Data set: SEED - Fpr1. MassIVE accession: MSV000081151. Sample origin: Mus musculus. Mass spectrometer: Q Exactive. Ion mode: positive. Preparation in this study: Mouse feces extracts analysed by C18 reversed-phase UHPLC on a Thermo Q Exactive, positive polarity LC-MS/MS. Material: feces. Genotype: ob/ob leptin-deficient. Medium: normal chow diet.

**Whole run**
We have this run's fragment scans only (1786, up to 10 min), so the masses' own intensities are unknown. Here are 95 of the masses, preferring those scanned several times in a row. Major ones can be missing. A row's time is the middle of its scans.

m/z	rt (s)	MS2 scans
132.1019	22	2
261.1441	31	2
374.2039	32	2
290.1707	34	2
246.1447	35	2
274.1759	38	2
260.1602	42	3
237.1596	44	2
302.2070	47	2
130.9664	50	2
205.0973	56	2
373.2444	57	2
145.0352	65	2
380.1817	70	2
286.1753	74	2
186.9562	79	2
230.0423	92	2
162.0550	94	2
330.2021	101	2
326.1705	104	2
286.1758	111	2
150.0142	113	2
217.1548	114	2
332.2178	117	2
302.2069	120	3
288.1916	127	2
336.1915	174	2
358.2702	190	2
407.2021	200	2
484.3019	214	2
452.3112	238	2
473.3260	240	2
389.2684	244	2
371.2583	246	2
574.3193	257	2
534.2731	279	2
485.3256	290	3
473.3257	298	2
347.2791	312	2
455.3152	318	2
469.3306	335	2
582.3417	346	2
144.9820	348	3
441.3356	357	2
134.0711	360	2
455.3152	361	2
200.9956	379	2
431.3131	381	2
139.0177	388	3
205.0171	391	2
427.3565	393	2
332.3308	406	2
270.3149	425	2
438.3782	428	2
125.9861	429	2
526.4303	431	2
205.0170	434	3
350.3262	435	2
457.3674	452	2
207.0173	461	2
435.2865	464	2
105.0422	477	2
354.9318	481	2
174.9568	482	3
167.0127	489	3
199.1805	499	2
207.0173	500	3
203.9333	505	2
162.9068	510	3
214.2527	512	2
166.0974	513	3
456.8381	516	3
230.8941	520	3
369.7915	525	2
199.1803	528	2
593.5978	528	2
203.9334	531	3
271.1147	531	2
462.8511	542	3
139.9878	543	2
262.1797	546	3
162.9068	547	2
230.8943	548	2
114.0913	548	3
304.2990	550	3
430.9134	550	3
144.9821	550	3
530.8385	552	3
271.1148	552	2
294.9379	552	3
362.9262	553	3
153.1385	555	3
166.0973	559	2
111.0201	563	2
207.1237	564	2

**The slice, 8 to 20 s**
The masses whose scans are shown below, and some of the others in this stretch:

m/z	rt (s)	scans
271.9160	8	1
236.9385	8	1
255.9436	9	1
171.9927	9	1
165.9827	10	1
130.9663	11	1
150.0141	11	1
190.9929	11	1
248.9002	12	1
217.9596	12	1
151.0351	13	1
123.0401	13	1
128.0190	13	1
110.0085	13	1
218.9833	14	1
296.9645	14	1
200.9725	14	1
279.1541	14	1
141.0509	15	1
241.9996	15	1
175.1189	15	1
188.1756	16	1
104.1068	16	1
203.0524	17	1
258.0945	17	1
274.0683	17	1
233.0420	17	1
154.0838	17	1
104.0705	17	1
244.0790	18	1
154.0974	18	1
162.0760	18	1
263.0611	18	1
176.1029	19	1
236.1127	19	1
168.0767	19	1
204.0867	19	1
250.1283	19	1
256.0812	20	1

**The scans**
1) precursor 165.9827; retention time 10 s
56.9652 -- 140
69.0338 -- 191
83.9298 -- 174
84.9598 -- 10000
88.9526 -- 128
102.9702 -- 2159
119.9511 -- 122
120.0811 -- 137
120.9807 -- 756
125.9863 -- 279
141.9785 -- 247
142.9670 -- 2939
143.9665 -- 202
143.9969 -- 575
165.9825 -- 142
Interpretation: Likely inorganic or metal-containing ion.

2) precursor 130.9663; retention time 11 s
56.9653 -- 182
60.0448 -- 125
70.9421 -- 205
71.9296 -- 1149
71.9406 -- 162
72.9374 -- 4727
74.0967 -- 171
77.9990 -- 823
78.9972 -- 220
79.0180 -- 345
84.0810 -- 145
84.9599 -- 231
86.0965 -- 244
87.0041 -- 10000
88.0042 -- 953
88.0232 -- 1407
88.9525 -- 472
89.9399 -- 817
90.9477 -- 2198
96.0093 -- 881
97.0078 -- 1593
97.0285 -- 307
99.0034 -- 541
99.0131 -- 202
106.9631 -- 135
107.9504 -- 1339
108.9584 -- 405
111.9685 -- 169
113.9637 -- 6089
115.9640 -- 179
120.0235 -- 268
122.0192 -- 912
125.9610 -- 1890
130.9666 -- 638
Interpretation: Probably not a sample metabolite as such: iron adduct ion, FeC2H5NO2+.

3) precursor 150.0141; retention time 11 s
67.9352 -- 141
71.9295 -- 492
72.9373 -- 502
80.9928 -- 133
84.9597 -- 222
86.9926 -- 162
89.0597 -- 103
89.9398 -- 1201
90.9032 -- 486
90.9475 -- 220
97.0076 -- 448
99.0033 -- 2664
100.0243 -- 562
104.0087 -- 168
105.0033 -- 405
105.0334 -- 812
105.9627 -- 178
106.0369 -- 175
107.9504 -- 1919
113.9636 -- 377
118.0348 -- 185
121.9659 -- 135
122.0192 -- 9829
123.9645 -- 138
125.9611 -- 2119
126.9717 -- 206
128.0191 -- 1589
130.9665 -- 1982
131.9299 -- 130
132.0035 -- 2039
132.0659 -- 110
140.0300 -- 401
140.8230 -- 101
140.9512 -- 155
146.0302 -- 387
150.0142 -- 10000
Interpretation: Losses from the precursor: H2O to 132.0035, CO to 122.0192. Formula: undetermined. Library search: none.

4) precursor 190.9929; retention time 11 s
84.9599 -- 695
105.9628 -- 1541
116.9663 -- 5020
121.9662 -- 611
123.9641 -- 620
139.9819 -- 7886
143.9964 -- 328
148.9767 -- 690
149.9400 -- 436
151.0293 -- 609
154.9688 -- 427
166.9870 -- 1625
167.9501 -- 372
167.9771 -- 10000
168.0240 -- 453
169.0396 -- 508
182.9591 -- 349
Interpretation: Likely inorganic or metal-containing ion.

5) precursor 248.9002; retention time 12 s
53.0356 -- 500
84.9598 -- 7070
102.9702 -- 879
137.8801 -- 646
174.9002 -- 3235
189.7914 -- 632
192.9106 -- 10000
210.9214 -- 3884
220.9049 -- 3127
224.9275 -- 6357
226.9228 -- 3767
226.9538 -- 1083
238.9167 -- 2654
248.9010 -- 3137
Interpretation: Likely inorganic or metal-containing ion.

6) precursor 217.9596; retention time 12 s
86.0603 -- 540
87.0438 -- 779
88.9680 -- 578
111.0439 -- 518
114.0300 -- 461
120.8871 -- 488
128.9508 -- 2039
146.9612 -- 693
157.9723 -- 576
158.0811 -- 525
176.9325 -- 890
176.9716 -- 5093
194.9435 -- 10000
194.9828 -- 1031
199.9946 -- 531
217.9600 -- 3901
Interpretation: Likely inorganic or metal-containing ion.

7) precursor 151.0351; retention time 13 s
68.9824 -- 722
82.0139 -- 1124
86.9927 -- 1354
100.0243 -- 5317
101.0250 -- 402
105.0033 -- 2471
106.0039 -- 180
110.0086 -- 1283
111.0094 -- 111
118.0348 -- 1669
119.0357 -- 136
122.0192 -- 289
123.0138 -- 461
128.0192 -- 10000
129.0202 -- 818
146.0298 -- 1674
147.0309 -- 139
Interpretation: Probably not a sample metabolite as such: magnesium adduct ion, MgC5H7N2O2+.

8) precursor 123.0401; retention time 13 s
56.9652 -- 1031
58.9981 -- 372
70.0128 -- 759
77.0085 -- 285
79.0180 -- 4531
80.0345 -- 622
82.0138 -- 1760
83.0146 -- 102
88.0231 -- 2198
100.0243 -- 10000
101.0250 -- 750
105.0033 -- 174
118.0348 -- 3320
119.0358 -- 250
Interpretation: Probably not a sample metabolite as such: magnesium adduct ion, MgC4H7N2O+. This scan alone may not settle the call.

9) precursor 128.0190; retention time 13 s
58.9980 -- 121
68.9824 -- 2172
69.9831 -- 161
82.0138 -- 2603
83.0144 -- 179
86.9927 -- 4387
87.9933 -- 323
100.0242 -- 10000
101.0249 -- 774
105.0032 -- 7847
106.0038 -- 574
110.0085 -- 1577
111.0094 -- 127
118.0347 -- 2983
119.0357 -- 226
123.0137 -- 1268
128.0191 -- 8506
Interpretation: Probably not a sample metabolite as such: magnesium adduct ion, MgC3H6NO3+.

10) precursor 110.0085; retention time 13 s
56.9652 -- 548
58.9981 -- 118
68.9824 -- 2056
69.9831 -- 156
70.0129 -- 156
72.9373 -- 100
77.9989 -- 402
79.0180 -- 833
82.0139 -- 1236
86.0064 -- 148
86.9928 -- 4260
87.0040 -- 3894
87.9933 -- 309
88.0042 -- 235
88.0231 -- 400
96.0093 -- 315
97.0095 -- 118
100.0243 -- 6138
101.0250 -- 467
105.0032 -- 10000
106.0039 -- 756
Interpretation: Probably not a sample metabolite as such: magnesium adduct ion, MgC3H4NO2+.

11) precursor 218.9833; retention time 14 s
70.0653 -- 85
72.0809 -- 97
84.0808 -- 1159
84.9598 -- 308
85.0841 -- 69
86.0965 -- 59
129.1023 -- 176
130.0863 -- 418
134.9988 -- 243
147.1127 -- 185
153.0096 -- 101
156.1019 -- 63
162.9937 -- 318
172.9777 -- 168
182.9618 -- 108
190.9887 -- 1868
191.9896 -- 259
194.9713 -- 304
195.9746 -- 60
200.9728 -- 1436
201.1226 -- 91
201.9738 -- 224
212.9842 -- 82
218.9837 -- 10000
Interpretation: Best ion formula, uncertain: C7H4N2NaO3S+. This spectrum alone may not be enough to confirm it.
Annotated peaks:
134.9988: C4H4N2NaS+ loss of C3O3
162.9937: C5H4N2NaOS+ loss of C2O2
190.9887: C6H4N2NaO2S+ loss of CO
218.9837: precursor

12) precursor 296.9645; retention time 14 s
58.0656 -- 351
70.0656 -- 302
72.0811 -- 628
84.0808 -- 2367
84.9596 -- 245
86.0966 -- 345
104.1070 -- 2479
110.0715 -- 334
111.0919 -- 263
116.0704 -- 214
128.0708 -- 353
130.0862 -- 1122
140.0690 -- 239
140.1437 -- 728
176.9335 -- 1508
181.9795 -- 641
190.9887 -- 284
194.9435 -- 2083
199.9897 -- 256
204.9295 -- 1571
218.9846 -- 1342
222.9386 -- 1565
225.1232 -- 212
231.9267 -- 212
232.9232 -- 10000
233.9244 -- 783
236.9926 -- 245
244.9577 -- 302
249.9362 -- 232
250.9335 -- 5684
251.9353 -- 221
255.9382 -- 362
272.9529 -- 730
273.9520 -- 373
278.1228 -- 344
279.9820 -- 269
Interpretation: Likely inorganic or metal-containing ion.

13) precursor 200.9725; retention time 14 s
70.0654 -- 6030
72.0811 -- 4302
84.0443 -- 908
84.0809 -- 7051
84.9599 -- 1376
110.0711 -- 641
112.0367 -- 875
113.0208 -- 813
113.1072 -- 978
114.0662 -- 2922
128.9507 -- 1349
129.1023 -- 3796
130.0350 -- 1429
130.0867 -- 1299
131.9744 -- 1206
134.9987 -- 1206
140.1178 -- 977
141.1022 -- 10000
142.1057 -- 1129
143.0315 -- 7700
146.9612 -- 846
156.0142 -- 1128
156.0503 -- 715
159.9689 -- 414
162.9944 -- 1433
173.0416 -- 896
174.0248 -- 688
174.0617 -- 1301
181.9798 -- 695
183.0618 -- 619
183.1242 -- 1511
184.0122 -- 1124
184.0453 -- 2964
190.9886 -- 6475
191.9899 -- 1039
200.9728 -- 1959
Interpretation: Probably not a sample metabolite as such: iron adduct ion, FeC5H7NO4+. This scan alone may not settle the call.

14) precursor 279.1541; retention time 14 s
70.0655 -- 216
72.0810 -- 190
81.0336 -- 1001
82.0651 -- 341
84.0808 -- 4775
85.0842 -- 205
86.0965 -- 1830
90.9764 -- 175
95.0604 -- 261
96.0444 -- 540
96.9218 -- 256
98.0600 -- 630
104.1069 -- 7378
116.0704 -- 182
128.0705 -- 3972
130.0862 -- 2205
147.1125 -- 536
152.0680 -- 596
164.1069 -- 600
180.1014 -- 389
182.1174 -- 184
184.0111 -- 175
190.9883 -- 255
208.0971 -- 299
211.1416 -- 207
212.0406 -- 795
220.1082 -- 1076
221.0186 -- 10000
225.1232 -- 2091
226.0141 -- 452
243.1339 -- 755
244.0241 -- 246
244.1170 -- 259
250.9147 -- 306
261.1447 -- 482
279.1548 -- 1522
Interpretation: Ion C11H23N2O6+, likely [M+H]+ of C11H22N2O6; structure open. Likely class: Carboxylic acids and derivatives.
Structure candidates for C11H22N2O6 [M+H]+, most likely first:
NC(CCCCNCC(=O)C(O)C(O)CO)C(=O)O: 0.40
NC(CCCCNCC1(O)OCC(O)C1O)C(=O)O: 0.23
none of these: 0.37
Annotated peaks:
81.0336: C5H5O+
84.0808: C5H10N+
86.0965: C5H12N+
96.0444: C5H6NO+
98.0600: C5H8NO+
104.1069: C5H14NO+
128.0705: C6H10NO2+
130.0862: C6H12NO2+
147.1125: C6H15N2O2+
164.1069: C10H14NO+
225.1232: C11H17N2O3+ loss of 3 H2O
243.1339: C11H19N2O4+ loss of 2 H2O
261.1447: C11H21N2O5+ loss of H2O
279.1548: precursor

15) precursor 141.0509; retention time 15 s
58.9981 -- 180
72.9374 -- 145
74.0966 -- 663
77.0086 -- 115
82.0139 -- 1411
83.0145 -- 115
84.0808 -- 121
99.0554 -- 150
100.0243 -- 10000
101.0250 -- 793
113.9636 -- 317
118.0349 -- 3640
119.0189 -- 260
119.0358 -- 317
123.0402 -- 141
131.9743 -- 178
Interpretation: Probably not a sample metabolite as such: magnesium adduct ion, MgC4H9N2O2+.

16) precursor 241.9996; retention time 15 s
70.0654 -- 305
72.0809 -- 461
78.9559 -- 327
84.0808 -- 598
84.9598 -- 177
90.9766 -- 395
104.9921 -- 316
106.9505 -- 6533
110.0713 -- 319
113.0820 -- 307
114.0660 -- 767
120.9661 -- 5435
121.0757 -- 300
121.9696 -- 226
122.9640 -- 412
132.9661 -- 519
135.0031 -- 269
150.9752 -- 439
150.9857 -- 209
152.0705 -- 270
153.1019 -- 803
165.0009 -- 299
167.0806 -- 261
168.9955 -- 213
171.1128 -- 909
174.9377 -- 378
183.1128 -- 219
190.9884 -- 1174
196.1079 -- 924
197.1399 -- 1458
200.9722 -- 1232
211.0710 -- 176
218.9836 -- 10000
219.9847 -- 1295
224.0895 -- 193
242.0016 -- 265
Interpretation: Likely inorganic or metal-containing ion. This scan alone may not settle the call.

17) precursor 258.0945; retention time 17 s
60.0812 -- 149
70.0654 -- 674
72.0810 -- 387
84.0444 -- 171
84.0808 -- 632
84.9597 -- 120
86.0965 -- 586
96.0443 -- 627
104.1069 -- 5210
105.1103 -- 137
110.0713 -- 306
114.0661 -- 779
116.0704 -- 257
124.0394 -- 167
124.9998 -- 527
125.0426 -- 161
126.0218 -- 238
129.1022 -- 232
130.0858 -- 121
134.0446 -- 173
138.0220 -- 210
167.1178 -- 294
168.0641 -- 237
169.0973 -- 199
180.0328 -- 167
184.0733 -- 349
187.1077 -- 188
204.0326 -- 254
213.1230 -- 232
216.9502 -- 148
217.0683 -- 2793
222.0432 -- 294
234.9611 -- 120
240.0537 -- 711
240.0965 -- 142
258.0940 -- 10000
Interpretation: Ion C9H17NNaO6+, likely [M+Na]+ of C9H17NO6; structure open. Likely class: Organooxygen compounds. Another ion of the same compound would help confirm this.
Annotated peaks:
70.0654: C4H8N+
72.0810: C4H10N+
84.0808: C5H10N+
86.0965: C5H12N+
96.0443: C5H6NO+
104.1069: C5H14NO+
217.0683: C7H14NaO6+ loss of C2H3N
258.0940: precursor

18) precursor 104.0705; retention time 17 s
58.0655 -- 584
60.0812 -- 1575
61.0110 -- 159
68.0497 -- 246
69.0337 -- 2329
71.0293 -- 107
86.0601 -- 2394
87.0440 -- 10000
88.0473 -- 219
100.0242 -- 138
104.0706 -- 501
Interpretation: Level 2: gamma-Aminobutyric acid | C4H9NO2 | [M+H]+ | NCCCC(=O)O The isomer 3-aminoisobutanoic acid (CC(CN)C(=O)O) fits about as well. (Carboxylic acids and derivatives).
Annotated peaks:
60.0812: C3H10N+ loss of CO2
68.0497: C4H6N+ loss of 2 H2O
69.0337: C4H5O+ loss of H2O + NH3
86.0601: C4H8NO+ loss of H2O
87.0440: C4H7O2+ loss of NH3
104.0706: precursor

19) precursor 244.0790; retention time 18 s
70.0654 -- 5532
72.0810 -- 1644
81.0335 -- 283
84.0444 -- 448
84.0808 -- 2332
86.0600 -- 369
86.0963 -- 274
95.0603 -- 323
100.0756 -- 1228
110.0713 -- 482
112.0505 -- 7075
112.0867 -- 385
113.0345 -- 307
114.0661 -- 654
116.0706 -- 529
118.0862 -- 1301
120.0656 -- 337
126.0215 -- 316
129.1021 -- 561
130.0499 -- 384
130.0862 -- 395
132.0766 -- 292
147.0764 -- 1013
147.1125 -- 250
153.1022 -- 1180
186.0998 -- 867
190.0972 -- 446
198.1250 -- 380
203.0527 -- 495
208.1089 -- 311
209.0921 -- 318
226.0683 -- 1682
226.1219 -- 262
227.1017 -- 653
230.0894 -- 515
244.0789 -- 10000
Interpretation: Ion C8H15NNaO6+, likely [M+Na]+ of C8H15NO6; structure open. Likely class: Organooxygen compounds.
Structure candidates for C8H15NO6 [M+Na]+, most likely first:
N-acetylglucosamine, CC(=O)NC1C(O)OC(CO)C(O)C1O: 0.47
N-Acetyl-D-Mannosamine, CC(=O)NC(C=O)C(O)C(O)C(O)CO: 0.07
CN(C=O)C1C(O)OC(CO)C(O)C1O: 0.07
none of these: 0.39
Annotated peaks:
70.0654: C4H8N+
72.0810: C4H10N+
81.0335: C5H5O+
84.0444: C4H6NO+
84.0808: C5H10N+
86.0600: C4H8NO+
100.0756: C5H10NO+
116.0706: C5H10NO2+
118.0862: C5H12NO2+
120.0656: C4H10NO3+
130.0499: C5H8NO3+
130.0862: C6H12NO2+
203.0527: C6H12NaO6+ loss of C2H3N
226.0683: C8H13NNaO5+ loss of H2O
244.0789: precursor

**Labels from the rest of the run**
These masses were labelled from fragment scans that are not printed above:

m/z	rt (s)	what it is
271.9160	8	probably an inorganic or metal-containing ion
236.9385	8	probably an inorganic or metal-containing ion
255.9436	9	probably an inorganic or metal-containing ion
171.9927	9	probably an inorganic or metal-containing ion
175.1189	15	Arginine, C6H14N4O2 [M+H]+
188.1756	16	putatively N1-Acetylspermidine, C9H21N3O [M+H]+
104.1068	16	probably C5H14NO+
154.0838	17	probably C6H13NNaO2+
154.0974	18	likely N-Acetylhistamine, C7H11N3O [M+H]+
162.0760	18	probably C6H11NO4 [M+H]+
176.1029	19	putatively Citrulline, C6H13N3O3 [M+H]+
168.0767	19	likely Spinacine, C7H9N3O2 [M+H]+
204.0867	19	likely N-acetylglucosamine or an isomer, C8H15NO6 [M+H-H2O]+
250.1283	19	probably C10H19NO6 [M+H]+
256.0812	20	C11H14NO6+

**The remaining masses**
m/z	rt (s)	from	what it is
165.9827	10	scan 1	probably an inorganic or metal-containing ion
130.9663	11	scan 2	probably an iron adduct ion
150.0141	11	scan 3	unknown
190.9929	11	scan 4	probably an inorganic or metal-containing ion
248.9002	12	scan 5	probably an inorganic or metal-containing ion
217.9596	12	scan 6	probably an inorganic or metal-containing ion
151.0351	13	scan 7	probably a magnesium adduct ion
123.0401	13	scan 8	probably a magnesium adduct ion
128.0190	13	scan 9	probably a magnesium adduct ion
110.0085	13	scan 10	probably a magnesium adduct ion
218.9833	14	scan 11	tentatively C7H4N2NaO3S+
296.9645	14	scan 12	probably an inorganic or metal-containing ion
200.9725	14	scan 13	probably an iron adduct ion
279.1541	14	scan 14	probably C11H22N2O6 [M+H]+
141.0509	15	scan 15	probably a magnesium adduct ion
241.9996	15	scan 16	probably an inorganic or metal-containing ion
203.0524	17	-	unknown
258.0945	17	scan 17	probably C9H17NO6 [M+Na]+
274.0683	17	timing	probably [M+K]+ of the molecule that gives 258.0945 (C9H17NO6)
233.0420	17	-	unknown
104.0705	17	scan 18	putatively gamma-Aminobutyric acid or an isomer, C4H9NO2 [M+H]+
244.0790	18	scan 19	probably C8H15NO6 [M+Na]+
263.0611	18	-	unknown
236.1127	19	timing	probably [M+H]+ of the molecule that gives 258.0945 (C9H17NO6)

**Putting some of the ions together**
- At 17 s, 3 masses probably come from one molecule, C9H17NO6: 258.0945 [M+Na]+, 236.1127 [M+H]+ and 274.0683 [M+K]+.